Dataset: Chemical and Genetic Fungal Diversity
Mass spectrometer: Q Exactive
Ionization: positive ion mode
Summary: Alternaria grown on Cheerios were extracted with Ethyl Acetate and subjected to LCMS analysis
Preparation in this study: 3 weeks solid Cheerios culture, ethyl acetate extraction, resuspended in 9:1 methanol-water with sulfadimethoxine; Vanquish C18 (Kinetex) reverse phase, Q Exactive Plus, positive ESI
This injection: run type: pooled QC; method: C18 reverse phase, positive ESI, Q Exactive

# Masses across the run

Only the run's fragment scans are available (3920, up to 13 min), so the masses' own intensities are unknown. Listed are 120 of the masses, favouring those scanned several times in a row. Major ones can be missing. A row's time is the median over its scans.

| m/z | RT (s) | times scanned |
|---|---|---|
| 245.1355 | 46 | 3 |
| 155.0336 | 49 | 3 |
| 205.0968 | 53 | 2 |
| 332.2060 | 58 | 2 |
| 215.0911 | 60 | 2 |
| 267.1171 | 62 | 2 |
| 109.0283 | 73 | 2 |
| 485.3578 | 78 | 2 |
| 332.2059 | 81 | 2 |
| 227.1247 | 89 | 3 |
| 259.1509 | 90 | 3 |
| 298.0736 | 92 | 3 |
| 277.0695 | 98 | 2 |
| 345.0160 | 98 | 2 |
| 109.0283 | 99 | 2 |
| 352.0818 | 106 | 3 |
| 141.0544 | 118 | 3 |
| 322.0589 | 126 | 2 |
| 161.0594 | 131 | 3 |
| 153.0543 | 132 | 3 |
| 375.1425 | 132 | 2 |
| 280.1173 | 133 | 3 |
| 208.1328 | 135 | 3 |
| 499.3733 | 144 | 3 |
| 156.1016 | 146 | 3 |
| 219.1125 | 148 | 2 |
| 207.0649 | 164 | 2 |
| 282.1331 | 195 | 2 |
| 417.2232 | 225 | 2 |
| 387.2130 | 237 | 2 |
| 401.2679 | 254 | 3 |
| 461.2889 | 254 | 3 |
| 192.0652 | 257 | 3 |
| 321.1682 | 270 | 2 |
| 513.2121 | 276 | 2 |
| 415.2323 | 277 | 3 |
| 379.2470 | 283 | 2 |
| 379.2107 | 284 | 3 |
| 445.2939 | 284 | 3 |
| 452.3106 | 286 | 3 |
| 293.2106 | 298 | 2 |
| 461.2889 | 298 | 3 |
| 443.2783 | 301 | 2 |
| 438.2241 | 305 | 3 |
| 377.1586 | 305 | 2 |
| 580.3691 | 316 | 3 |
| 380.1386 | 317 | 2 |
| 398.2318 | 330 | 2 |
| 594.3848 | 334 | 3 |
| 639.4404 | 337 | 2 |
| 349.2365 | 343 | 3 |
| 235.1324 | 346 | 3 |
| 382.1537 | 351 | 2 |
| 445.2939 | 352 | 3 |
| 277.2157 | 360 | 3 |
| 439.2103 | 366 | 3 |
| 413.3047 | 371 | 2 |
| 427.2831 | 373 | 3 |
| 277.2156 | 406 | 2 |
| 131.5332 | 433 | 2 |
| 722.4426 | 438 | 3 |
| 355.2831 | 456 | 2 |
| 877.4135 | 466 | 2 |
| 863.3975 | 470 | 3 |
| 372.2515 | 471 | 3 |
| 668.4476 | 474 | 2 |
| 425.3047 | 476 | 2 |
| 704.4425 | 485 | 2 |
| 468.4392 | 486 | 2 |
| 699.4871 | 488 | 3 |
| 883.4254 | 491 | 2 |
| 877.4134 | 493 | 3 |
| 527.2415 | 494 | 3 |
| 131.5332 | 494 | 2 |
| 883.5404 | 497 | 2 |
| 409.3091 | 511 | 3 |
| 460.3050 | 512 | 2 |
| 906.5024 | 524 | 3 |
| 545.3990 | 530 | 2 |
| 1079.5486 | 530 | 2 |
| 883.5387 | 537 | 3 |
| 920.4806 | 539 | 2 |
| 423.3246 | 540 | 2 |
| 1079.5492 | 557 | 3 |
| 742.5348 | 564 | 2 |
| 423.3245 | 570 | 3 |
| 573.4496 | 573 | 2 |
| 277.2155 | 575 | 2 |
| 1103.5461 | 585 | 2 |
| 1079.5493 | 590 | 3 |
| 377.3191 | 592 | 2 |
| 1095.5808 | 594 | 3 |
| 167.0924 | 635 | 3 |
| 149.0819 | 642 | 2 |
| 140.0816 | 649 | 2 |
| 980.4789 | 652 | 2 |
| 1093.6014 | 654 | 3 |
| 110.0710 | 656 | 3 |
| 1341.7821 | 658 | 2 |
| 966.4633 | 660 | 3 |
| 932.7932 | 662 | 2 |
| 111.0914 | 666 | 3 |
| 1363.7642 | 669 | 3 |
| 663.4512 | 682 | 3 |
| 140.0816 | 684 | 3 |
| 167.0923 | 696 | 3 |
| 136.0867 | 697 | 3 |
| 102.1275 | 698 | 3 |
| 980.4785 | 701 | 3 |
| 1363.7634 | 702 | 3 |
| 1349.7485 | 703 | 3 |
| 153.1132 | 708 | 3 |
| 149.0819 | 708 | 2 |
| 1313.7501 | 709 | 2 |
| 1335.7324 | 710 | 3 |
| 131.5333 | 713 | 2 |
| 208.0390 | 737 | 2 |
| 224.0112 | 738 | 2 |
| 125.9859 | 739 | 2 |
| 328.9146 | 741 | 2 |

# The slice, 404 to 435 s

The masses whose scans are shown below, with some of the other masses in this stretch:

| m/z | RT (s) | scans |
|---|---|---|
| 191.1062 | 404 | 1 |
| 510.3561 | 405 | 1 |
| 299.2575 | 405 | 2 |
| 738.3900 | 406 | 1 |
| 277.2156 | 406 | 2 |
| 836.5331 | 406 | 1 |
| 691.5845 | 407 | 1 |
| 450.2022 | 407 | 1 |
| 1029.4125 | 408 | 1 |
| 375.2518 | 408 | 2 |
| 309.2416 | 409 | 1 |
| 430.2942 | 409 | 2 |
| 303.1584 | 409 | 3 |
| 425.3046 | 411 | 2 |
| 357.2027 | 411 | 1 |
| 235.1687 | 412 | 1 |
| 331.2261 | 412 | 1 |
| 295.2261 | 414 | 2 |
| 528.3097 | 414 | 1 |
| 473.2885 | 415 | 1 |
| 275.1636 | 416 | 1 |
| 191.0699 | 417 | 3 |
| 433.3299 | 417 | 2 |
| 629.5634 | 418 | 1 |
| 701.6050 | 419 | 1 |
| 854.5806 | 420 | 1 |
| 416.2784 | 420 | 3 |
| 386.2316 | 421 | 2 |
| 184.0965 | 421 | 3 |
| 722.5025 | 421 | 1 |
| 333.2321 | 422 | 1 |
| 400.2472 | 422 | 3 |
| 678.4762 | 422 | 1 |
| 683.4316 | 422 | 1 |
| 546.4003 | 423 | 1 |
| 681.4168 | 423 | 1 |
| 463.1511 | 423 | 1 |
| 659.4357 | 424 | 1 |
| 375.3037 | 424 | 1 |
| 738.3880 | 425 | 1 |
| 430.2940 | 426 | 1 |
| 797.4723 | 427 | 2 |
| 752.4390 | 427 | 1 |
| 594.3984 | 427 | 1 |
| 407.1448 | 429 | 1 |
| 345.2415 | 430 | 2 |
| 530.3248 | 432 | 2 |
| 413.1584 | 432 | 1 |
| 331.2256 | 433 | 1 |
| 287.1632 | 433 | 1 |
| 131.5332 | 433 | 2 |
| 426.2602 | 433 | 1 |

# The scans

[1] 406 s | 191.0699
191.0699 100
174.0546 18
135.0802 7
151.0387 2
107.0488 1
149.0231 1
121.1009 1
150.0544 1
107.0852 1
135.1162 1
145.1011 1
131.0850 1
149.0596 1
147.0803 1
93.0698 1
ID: Likely calcium adduct ion: CaC5H15N2O3+.

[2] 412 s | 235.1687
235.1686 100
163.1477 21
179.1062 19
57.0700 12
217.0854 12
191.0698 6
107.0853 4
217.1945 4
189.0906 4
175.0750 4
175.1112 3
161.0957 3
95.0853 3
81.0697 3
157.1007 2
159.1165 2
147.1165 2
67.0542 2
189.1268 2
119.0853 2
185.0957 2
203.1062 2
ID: C15H23O2+; most likely C15H22O2 as [M+H]+. No structure assigned.
Annotated peaks:
  235.1686 = precursor
  189.1268 = C13H17O+ (loss of C2H6O)
  179.1062 = C11H15O2+ (loss of C4H8)
  175.1112 = C12H15O+ (loss of C3H8O)
  163.1477 = C12H19+ (loss of C3H4O2)
  161.0957 = C11H13O+ (loss of C4H10O)
  159.1165 = C12H15+ (loss of C3H8O2)
  157.1007 = C12H13+
  147.1165 = C11H15+ (loss of C4H8O2)
  119.0853 = C9H11+
  107.0853 = C8H11+
  95.0853 = C7H11+
  81.0697 = C6H9+
  67.0542 = C5H7+
  57.0700 = C4H9+
Chance of each structure for C15H22O2 [M+H]+:
  37% 3,5-Ditert-butyl-4-hydroxybenzaldehyde, CC(C)(C)c1cc(C=O)cc(C(C)(C)C)c1O
  19% 3,5-Di-tert-butylsalicylaldehyde, CC(C)(C)c1cc(C=O)c(O)c(C(C)(C)C)c1
  4% 3,5-Di-tert-butylbenzoic acid, CC(C)(C)c1cc(C(=O)O)cc(C(C)(C)C)c1
  40% not listed

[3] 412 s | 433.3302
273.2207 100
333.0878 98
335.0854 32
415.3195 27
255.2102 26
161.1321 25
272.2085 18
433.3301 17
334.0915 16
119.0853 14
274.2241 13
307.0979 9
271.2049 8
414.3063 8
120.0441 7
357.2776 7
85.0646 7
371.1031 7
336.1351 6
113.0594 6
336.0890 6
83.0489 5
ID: C27H45O4+; most likely C27H44O4 as [M+H]+. No structure assigned.
Annotated peaks:
  433.3301 = precursor
  415.3195 = C27H43O3+ (loss of H2O)
  357.2776 = C24H37O2+ (loss of C3H8O2)
  273.2207 = C19H29O+
  271.2049 = C19H27O+
  255.2102 = C19H27+
  161.1321 = C12H17+
  119.0853 = C9H11+
  113.0594 = C6H9O2+
  85.0646 = C5H9O+
  83.0489 = C5H7O+

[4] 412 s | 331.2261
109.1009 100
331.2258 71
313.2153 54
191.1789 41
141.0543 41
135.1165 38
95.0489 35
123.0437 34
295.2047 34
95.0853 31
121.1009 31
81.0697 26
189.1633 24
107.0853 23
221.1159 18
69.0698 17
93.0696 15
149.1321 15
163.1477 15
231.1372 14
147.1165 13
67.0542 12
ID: C21H31O3+; most likely C21H30O3 as [M+H]+. No structure assigned. Class: Prenol lipids.
Annotated peaks:
  331.2258 = precursor
  313.2153 = C21H29O2+ (loss of H2O)
  295.2047 = C21H27O+ (loss of 2 H2O)
  231.1372 = C15H19O2+
  221.1159 = C13H17O3+
  191.1789 = C14H23+
  189.1633 = C14H21+
  163.1477 = C12H19+
  149.1321 = C11H17+
  147.1165 = C11H15+
  141.0543 = C7H9O3+
  135.1165 = C10H15+
  123.0437 = C7H7O2+
  121.1009 = C9H13+
  109.1009 = C8H13+
  107.0853 = C8H11+
  95.0853 = C7H11+
  95.0489 = C6H7O+
  93.0696 = C7H9+
  81.0697 = C6H9+
  69.0698 = C5H9+
  67.0542 = C5H7+

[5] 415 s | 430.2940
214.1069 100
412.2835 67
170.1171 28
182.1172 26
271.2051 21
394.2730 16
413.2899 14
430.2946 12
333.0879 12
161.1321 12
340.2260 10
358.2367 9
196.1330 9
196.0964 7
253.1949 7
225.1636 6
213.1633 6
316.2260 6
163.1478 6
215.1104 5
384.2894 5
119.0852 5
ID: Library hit: CCC(C)c1c(O)c(C(=O)C2C3C(C)CC(C)CC3C=CC2C2(C)OC2C)c(O)n1C; C26H39NO4; [M+H]+.
Annotated peaks:
  430.2946 = precursor
  412.2835 = C26H38NO3+ (loss of H2O)
  394.2730 = C26H36NO2+ (loss of 2 H2O)
  384.2894 = C25H38NO2+ (loss of CH2O2)
  358.2367 = C22H32NO3+ from *C1C=CC2CC(C)CC(C)C2C1C(=O)c1c(O)c(C(C)CC)n(C)c1O
  340.2260 = C22H30NO2+ (loss of C4H10O2)
  316.2260 = C20H30NO2+
  225.1636 = C17H21+
  214.1069 = C10H16NO4+
  213.1633 = C16H21+
  196.1330 = C11H18NO2+
  196.0964 = C10H14NO3+ from *C(=O)c1c(O)c(C(C)CC)n(C)c1O
  182.1172 = C10H16NO2+
  170.1171 = C9H16NO2+ from *c1c(O)c(C(C)CC)n(C)c1O
  163.1478 = C12H19+
  161.1321 = C12H17+
  119.0852 = C9H11+

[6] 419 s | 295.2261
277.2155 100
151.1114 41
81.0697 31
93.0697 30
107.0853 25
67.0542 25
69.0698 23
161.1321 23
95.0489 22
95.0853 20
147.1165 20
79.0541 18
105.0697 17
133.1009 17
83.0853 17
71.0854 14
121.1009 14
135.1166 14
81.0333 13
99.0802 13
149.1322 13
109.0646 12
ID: The ion is C18H31O3+. Class: Fatty Acyls.
Annotated peaks:
  277.2155 = C18H29O2+ (loss of H2O)
  161.1321 = C12H17+
  151.1114 = C10H15O+
  149.1322 = C11H17+
  147.1165 = C11H15+
  135.1166 = C10H15+
  133.1009 = C10H13+
  121.1009 = C9H13+
  109.0646 = C7H9O+
  107.0853 = C8H11+
  105.0697 = C8H9+
  99.0802 = C6H11O+
  95.0853 = C7H11+
  95.0489 = C6H7O+
  93.0697 = C7H9+
  83.0853 = C6H11+
  81.0697 = C6H9+
  81.0333 = C5H5O+
  79.0541 = C6H7+
  71.0854 = C5H11+
  69.0698 = C5H9+
  67.0542 = C5H7+

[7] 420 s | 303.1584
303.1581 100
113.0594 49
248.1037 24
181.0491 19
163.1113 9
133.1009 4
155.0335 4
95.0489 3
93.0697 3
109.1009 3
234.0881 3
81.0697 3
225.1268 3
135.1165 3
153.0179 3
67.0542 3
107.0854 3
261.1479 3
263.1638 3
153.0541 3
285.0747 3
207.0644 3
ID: The ion is C18H23O4+.
Annotated peaks:
  303.1581 = precursor
  261.1479 = C16H21O3+ (loss of C2H2O)
  248.1037 = C14H16O4+•
  225.1268 = C16H17O+ (loss of C2H6O3)
  207.0644 = C11H11O4+ (loss of C7H12)
  181.0491 = C9H9O4+
  163.1113 = C11H15O+
  155.0335 = C7H7O4+
  153.0541 = C8H9O3+
  153.0179 = C7H5O4+
  135.1165 = C10H15+
  133.1009 = C10H13+
  113.0594 = C6H9O2+
  109.1009 = C8H13+
  107.0854 = C8H11+
  95.0489 = C6H7O+
  93.0697 = C7H9+
  81.0697 = C6H9+
  67.0542 = C5H7+

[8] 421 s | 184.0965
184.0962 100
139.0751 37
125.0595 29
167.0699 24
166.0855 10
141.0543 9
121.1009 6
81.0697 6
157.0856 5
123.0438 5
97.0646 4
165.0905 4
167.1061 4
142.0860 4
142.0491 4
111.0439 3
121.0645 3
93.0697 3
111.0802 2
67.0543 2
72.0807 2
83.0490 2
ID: C9H14NO3+; most likely C9H13NO3 as [M+H]+. No structure assigned.
Annotated peaks:
  184.0962 = precursor
  167.0699 = C9H11O3+ (loss of NH3)
  166.0855 = C9H12NO2+ (loss of H2O)
  157.0856 = C8H13O3+ (loss of HCN)
  142.0860 = C7H12NO2+ (loss of C2H2O)
  142.0491 = C6H8NO3+ (loss of C3H6)
  141.0543 = C7H9O3+ (loss of C2H5N)
  139.0751 = C8H11O2+ (loss of CH3NO)
  125.0595 = C7H9O2+ (loss of C2H5NO)
  123.0438 = C7H7O2+ (loss of C2H7NO)
  121.0645 = C8H9O+ (loss of CH5NO2)
  111.0802 = C7H11O+ (loss of C2H3NO2)
  111.0439 = C6H7O2+ (loss of C3H7NO)
  97.0646 = C6H9O+ (loss of C3H5NO2)
  93.0697 = C7H9+ (loss of C2H5NO3)
  83.0490 = C5H7O+
  81.0697 = C6H9+
  72.0807 = C4H10N+
  67.0543 = C5H7+
Chance of each structure for C9H13NO3 [M+H]+:
  20% 3-Aipta, CC(=O)C1=C(O)C(C(C)C)NC1=O
  80% not listed

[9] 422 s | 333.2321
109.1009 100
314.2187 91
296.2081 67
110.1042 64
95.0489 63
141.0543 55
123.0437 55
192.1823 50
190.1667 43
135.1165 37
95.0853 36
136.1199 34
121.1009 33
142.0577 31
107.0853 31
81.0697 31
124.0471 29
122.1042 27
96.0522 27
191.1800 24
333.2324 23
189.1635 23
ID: Small ions: 135.1165 C10H15+, 123.0437 C7H7O2+, 121.1009 C9H13+, 109.1009 C8H13+, 107.0853 C8H11+, 95.0853 C7H11+, 95.0489 C6H7O+, 81.0697 C6H9+.

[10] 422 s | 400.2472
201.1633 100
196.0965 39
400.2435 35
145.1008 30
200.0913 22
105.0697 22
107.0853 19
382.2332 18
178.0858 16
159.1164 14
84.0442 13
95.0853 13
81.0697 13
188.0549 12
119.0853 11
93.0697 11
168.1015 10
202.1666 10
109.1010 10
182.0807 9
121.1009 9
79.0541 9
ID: Formula C24H33NO4, ion [M+H]+. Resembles Altersetin (CC=CC=CC1C=CC2CC(C)CCC2C1(C)C(O)=C1C(=O)C(C(C)O)N=C1O) but not peak for peak; possibly an isomer. The isomer CC=CC=CC1C=CC2CC(C)CCC2C1(C)C(=O)c1c(O)[nH]c(C(C)O)c1O fits about as well. (Pyrrolines).
Annotated peaks:
  400.2435 = precursor
  201.1633 = C15H21+
  196.0965 = C10H14NO3+
  182.0807 = C9H12NO3+
  178.0858 = C10H12NO2+
  159.1164 = C12H15+
  145.1008 = C11H13+
  121.1009 = C9H13+
  119.0853 = C9H11+
  109.1010 = C8H13+
  107.0853 = C8H11+
  105.0697 = C8H9+
  95.0853 = C7H11+
  93.0697 = C7H9+
  84.0442 = C4H6NO+
  81.0697 = C6H9+
  79.0541 = C6H7+

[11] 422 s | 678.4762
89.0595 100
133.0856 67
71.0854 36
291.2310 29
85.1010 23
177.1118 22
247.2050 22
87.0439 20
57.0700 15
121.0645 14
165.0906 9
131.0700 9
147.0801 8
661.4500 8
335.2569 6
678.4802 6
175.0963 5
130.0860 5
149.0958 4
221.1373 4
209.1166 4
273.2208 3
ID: [M+NH4]+ of C35H64O11; a weak lead is CCCCCCCCCc1ccc(OCCOCCOCCOCCOCCOCCOCCOCCOCCOCCO)cc1 or something close to it. Class: Phenol ethers.
Annotated peaks:
  678.4802 = precursor
  661.4500 = C35H65O11+ (loss of NH3)
  335.2569 = C21H35O3+
  291.2310 = C19H31O2+
  247.2050 = C17H27O+
  177.1118 = C8H17O4+
  175.0963 = C8H15O4+
  165.0906 = C10H13O2+
  147.0801 = C10H11O+
  133.0856 = C6H13O3+
  131.0700 = C6H11O3+
  121.0645 = C8H9O+
  89.0595 = C4H9O2+
  87.0439 = C4H7O2+
  85.1010 = C6H13+
  71.0854 = C5H11+
  57.0700 = C4H9+
Chance of each structure for C35H64O11 [M+NH4]+:
  18% CCCCCCCCCc1ccc(OCCOCCOCCOCCOCCOCCOCCOCCOCCOCCO)cc1
  14% CCCCCCC(C)(C)c1ccc(OCCOCCOCCOCCOCCOCCOCCOCCOCCOCCO)cc1
  6% CC(C)CC(C)CC(C)c1ccc(OCCOCCOCCOCCOCCOCCOCCOCCOCCOCCO)cc1
  62% not listed

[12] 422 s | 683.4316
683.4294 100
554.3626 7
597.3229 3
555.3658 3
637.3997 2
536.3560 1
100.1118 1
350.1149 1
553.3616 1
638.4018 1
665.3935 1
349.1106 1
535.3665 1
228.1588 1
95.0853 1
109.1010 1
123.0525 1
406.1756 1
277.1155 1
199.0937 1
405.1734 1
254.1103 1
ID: Elutes with scan 11, and together they fit one molecule, C35H64O11, as [M+NH4]+ there and [M+Na]+ here. [M+Na]+ of C35H64O11; a weak lead is CCCCCCCCCc1ccc(OCCOCCOCCOCCOCCOCCOCCOCCOCCOCCO)cc1 or something close to it. Another ion of the same compound would help confirm this.
Annotated peaks:
  683.4294 = precursor
  597.3229 = C29H50NaO11+ (loss of C6H14)
  349.1106 = C12H22NaO10+
  199.0937 = C8H16NaO4+
  109.1010 = C8H13+
  95.0853 = C7H11+

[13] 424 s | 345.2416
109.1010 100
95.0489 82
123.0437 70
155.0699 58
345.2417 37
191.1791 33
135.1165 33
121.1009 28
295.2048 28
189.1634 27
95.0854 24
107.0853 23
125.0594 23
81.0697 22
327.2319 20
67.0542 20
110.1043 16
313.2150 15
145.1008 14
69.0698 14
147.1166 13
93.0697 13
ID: The ion is C22H33O3+. Class: Prenol lipids.
Annotated peaks:
  345.2417 = precursor
  327.2319 = C22H31O2+ (loss of H2O)
  313.2150 = C21H29O2+ (loss of CH4O)
  295.2048 = C21H27O+
  191.1791 = C14H23+
  189.1634 = C14H21+
  155.0699 = C8H11O3+
  147.1166 = C11H15+
  145.1008 = C11H13+
  135.1165 = C10H15+
  125.0594 = C7H9O2+
  123.0437 = C7H7O2+
  121.1009 = C9H13+
  109.1010 = C8H13+
  107.0853 = C8H11+
  95.0854 = C7H11+
  95.0489 = C6H7O+
  93.0697 = C7H9+
  81.0697 = C6H9+
  69.0698 = C5H9+
  67.0542 = C5H7+

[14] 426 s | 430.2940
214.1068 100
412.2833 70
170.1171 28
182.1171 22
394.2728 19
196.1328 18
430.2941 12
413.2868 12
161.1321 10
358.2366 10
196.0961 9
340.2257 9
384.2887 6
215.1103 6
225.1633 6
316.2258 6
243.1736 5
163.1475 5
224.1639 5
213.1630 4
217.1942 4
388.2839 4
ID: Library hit: CCC(C)c1c(O)c(C(=O)C2C3C(C)CC(C)CC3C=CC2C2(C)OC2C)c(O)n1C; C26H39NO4; [M+H]+. A positional isomer or stereoisomer could give the same spectrum.
Annotated peaks:
  430.2941 = precursor
  412.2833 = C26H38NO3+ (loss of H2O)
  394.2728 = C26H36NO2+ (loss of 2 H2O)
  388.2839 = C24H38NO3+ (loss of C2H2O)
  384.2887 = C25H38NO2+ (loss of CH2O2)
  358.2366 = C22H32NO3+ from *C1C=CC2CC(C)CC(C)C2C1C(=O)c1c(O)c(C(C)CC)n(C)c1O
  340.2257 = C22H30NO2+ (loss of C4H10O2)
  316.2258 = C20H30NO2+
  243.1736 = C17H23O+
  225.1633 = C17H21+
  224.1639 = C13H22NO2+
  217.1942 = C16H25+
  214.1068 = C10H16NO4+
  213.1630 = C16H21+
  196.1328 = C11H18NO2+
  196.0961 = C10H14NO3+ from *C(=O)c1c(O)c(C(C)CC)n(C)c1O
  182.1171 = C10H16NO2+
  170.1171 = C9H16NO2+ from *c1c(O)c(C(C)CC)n(C)c1O
  163.1475 = C12H19+
  161.1321 = C12H17+

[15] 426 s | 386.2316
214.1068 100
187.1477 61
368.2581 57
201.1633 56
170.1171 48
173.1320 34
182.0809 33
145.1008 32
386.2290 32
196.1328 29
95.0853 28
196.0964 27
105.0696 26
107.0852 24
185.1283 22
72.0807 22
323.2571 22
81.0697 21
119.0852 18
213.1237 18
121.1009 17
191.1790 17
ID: C23H32NO4+; most likely C23H31NO4 as [M+H]+. No structure assigned.
Annotated peaks:
  386.2290 = precursor
  214.1068 = C10H16NO4+
  201.1633 = C15H21+
  196.1328 = C11H18NO2+
  196.0964 = C10H14NO3+
  191.1790 = C14H23+
  187.1477 = C14H19+
  182.0809 = C9H12NO3+
  173.1320 = C13H17+
  170.1171 = C9H16NO2+
  145.1008 = C11H13+
  121.1009 = C9H13+
  119.0852 = C9H11+
  107.0852 = C8H11+
  105.0696 = C8H9+
  95.0853 = C7H11+
  81.0697 = C6H9+
  72.0807 = C4H10N+

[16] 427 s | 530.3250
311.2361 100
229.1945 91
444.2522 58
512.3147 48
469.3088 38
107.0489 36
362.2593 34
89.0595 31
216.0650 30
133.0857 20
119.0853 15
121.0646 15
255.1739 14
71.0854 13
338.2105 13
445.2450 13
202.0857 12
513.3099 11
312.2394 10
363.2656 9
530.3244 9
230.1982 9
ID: C34H44NO4+; most likely C34H43NO4 as [M+H]+. No structure assigned.
Annotated peaks:
  530.3244 = precursor
  512.3147 = C34H42NO3+ (loss of H2O)
  469.3088 = C33H41O2+ (loss of CH3NO2)
  444.2522 = C29H34NO3+ (loss of C5H10O)
  362.2593 = C26H34O+•
  338.2105 = C22H28NO2+
  311.2361 = C22H31O+
  255.1739 = C18H23O+
  229.1945 = C17H25+
  216.0650 = C12H10NO3+
  202.0857 = C12H12NO2+
  121.0646 = C8H9O+
  119.0853 = C9H11+
  107.0489 = C7H7O+
  71.0854 = C5H11+

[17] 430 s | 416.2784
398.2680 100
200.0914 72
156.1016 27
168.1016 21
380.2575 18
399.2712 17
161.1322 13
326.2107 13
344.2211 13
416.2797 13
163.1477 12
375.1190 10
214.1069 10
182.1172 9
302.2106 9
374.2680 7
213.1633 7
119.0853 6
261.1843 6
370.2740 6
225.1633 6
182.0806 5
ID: Level 3: related to the [M+H]+ ion of a known compound, CCC(C)c1c(O)c(C(=O)C2C3C(C)CC(C)CC3C=CC2C2(C)OC2C)c(O)n1C, with -CH2 (-14.0157 Da). So [M+H]+ of C25H37NO4. Likely change: one CH2 fewer (demethylated form or lower homolog). The scaffold is a hypothesis.
Annotated peaks:
  416.2797 = precursor
  398.2680 = C25H36NO3+ (loss of H2O)
  380.2575 = C25H34NO2+ (loss of 2 H2O)
  374.2680 = C23H36NO3+ (loss of C2H2O)
  370.2740 = C24H36NO2+ (loss of CH2O2)
  344.2211 = C21H30NO3+ (loss of C4H8O)
  326.2107 = C21H28NO2+ (loss of C4H10O2)
  302.2106 = C19H28NO2+
  261.1843 = C17H25O2+
  225.1633 = C17H21+
  214.1069 = C10H16NO4+
  213.1633 = C16H21+
  200.0914 = C9H14NO4+
  182.1172 = C10H16NO2+
  182.0806 = C9H12NO3+
  168.1016 = C9H14NO2+
  163.1477 = C12H19+
  161.1322 = C12H17+
  156.1016 = C8H14NO2+
  119.0853 = C9H11+

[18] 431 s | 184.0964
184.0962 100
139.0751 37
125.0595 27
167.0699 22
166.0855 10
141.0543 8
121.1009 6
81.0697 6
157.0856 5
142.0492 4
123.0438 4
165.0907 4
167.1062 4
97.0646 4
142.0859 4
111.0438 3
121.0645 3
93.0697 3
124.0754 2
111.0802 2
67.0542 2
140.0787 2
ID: C9H14NO3+; most likely C9H13NO3 as [M+H]+. No structure assigned.
Annotated peaks:
  184.0962 = precursor
  167.0699 = C9H11O3+ (loss of NH3)
  166.0855 = C9H12NO2+ (loss of H2O)
  157.0856 = C8H13O3+ (loss of HCN)
  142.0859 = C7H12NO2+ (loss of C2H2O)
  142.0492 = C6H8NO3+ (loss of C3H6)
  141.0543 = C7H9O3+ (loss of C2H5N)
  139.0751 = C8H11O2+ (loss of CH3NO)
  125.0595 = C7H9O2+ (loss of C2H5NO)
  124.0754 = C7H10NO+ (loss of C2H4O2)
  123.0438 = C7H7O2+ (loss of C2H7NO)
  121.0645 = C8H9O+ (loss of CH5NO2)
  111.0802 = C7H11O+ (loss of C2H3NO2)
  111.0438 = C6H7O2+ (loss of C3H7NO)
  97.0646 = C6H9O+ (loss of C3H5NO2)
  93.0697 = C7H9+ (loss of C2H5NO3)
  81.0697 = C6H9+
  67.0542 = C5H7+
Chance of each structure for C9H13NO3 [M+H]+:
  20% 3-Aipta, CC(=O)C1=C(O)C(C(C)C)NC1=O
  80% not listed

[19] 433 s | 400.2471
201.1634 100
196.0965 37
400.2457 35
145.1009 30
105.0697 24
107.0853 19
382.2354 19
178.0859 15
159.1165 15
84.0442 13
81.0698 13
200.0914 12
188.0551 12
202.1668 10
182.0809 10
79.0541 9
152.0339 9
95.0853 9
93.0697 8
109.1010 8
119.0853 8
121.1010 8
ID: Tentative: Altersetin (C24H33NO4, [M+H]+), CC=CC=CC1C=CC2CC(C)CCC2C1(C)C(O)=C1C(=O)C(C(C)O)N=C1O, or a close isomer. Ambiguous: CC=CC=CC1C=CC2CC(C)CCC2C1(C)C(=O)c1c(O)[nH]c(C(C)O)c1O fits too. Compound class: Pyrrolines.
Annotated peaks:
  400.2457 = precursor
  382.2354 = C24H32NO3+ (loss of H2O)
  201.1634 = C15H21+
  196.0965 = C10H14NO3+
  182.0809 = C9H12NO3+
  178.0859 = C10H12NO2+
  159.1165 = C12H15+
  152.0339 = C7H6NO3+
  145.1009 = C11H13+
  121.1010 = C9H13+
  119.0853 = C9H11+
  109.1010 = C8H13+
  107.0853 = C8H11+
  105.0697 = C8H9+
  95.0853 = C7H11+
  93.0697 = C7H9+
  84.0442 = C4H6NO+
  81.0698 = C6H9+
  79.0541 = C6H7+

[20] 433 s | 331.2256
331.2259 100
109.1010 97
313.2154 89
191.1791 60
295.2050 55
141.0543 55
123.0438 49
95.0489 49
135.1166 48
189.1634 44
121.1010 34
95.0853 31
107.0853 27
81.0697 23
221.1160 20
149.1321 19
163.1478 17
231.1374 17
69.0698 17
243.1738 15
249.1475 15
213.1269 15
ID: The ion is C21H31O3+. Class: Prenol lipids.
Annotated peaks:
  331.2259 = precursor
  313.2154 = C21H29O2+ (loss of H2O)
  295.2050 = C21H27O+ (loss of 2 H2O)
  249.1475 = C15H21O3+ (loss of C6H10)
  243.1738 = C17H23O+ (loss of C4H8O2)
  231.1374 = C15H19O2+
  221.1160 = C13H17O3+
  213.1269 = C15H17O+
  191.1791 = C14H23+
  189.1634 = C14H21+
  163.1478 = C12H19+
  149.1321 = C11H17+
  141.0543 = C7H9O3+
  135.1166 = C10H15+
  123.0438 = C7H7O2+
  121.1010 = C9H13+
  109.1010 = C8H13+
  107.0853 = C8H11+
  95.0853 = C7H11+
  95.0489 = C6H7O+
  81.0697 = C6H9+
  69.0698 = C5H9+

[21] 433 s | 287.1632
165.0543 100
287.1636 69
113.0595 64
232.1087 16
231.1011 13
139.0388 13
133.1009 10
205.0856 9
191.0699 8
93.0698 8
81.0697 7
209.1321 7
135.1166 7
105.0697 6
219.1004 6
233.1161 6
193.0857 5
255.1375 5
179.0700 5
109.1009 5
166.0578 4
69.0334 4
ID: The ion is C18H23O3+.
Annotated peaks:
  287.1636 = precursor
  255.1375 = C17H19O2+ (loss of CH4O)
  233.1161 = C14H17O3+ (loss of C4H6)
  232.1087 = C14H16O3+•
  231.1011 = C14H15O3+ (loss of C4H8)
  219.1004 = C13H15O3+ (loss of C5H8)
  209.1321 = C16H17+ (loss of C2H6O3)
  205.0856 = C12H13O3+ (loss of C6H10)
  193.0857 = C11H13O3+ (loss of C7H10)
  191.0699 = C11H11O3+ (loss of C7H12)
  179.0700 = C10H11O3+
  165.0543 = C9H9O3+
  139.0388 = C7H7O3+
  135.1166 = C10H15+
  133.1009 = C10H13+
  113.0595 = C6H9O2+
  109.1009 = C8H13+
  105.0697 = C8H9+
  93.0698 = C7H9+
  81.0697 = C6H9+
  69.0334 = C4H5O+

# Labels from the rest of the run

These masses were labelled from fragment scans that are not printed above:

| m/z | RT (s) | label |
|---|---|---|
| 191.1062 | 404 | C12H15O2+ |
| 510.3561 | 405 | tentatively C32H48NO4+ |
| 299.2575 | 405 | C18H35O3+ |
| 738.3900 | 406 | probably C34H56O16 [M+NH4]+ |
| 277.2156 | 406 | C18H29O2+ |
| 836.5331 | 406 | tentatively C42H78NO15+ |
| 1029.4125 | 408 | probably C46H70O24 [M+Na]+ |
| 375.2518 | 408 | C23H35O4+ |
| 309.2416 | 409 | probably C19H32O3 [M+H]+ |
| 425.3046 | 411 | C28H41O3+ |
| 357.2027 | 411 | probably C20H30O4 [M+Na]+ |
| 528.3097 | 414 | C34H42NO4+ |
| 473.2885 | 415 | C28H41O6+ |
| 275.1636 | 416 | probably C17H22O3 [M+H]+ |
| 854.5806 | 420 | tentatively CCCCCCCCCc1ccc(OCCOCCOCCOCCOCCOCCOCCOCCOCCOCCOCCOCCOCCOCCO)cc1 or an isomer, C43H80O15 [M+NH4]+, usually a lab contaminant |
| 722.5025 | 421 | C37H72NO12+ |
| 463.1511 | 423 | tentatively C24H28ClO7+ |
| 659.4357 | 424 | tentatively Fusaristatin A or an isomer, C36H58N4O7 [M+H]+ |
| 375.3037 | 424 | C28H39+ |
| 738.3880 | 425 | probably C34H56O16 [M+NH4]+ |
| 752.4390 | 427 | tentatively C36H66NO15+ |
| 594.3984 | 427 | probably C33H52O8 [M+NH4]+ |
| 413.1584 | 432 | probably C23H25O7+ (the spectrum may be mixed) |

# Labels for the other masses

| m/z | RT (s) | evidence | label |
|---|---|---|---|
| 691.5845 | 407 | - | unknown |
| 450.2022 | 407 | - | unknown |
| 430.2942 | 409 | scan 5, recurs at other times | putatively CCC(C)c1c(O)c(C(=O)C2C3C(C)CC(C)CC3C=CC2C2(C)OC2C)c(O)n1C, C26H39NO4 [M+H]+ (perhaps background, or a peak's tail) |
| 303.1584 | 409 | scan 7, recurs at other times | C18H23O4+ (perhaps background, or a peak's tail) |
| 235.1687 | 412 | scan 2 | probably C15H22O2 [M+H]+ |
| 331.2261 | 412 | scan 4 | probably C21H30O3 [M+H]+ |
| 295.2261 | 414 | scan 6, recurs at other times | C18H31O3+ (perhaps background, or a peak's tail) |
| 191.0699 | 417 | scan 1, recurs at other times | probably a calcium adduct ion (perhaps background, or a peak's tail) |
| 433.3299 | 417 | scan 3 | probably C27H44O4 [M+H]+ |
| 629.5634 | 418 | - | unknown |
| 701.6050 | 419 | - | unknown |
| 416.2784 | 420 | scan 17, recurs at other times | probably C25H37NO4 [M+H]+ (perhaps background, or a peak's tail) |
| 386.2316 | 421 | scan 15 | probably C23H31NO4 [M+H]+ |
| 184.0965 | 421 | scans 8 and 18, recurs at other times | probably C9H13NO3 [M+H]+ (perhaps background, or a peak's tail) |
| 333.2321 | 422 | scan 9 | unknown |
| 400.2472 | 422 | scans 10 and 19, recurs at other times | tentatively Altersetin or an isomer, C24H33NO4 [M+H]+ (perhaps background, or a peak's tail) |
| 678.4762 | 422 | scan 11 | tentatively CCCCCCCCCc1ccc(OCCOCCOCCOCCOCCOCCOCCOCCOCCOCCO)cc1 or an isomer, C35H64O11 [M+NH4]+, usually a lab contaminant |
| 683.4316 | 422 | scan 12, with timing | probably [M+Na]+ of the molecule that gives 678.4762 (C35H64O11), usually a lab contaminant |
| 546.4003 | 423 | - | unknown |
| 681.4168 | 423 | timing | probably [M+Na]+ of the molecule that gives 659.4357 (tentatively Fusaristatin A or an isomer) |
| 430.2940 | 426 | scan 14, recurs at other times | putatively CCC(C)c1c(O)c(C(=O)C2C3C(C)CC(C)CC3C=CC2C2(C)OC2C)c(O)n1C, C26H39NO4 [M+H]+ (perhaps background, or a peak's tail) |
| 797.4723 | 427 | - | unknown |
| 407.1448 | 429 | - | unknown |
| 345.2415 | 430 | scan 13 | C22H33O3+ |
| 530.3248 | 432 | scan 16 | probably C34H43NO4 [M+H]+ |
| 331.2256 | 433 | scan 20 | C21H31O3+ |
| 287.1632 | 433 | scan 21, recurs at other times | C18H23O3+ (perhaps background, or a peak's tail) |
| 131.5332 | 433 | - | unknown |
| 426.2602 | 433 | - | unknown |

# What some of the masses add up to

- At 422 s, 2 masses probably come from one molecule, tentatively CCCCCCCCCc1ccc(OCCOCCOCCOCCOCCOCCOCCOCCOCCOCCO)cc1 or an isomer (C35H64O11), usually a lab contaminant: 678.4762 [M+NH4]+ and 683.4316 [M+Na]+.
- At 424 s, 2 masses probably come from one molecule, tentatively Fusaristatin A or an isomer (C36H58N4O7): 659.4357 [M+H]+ and 681.4168 [M+Na]+.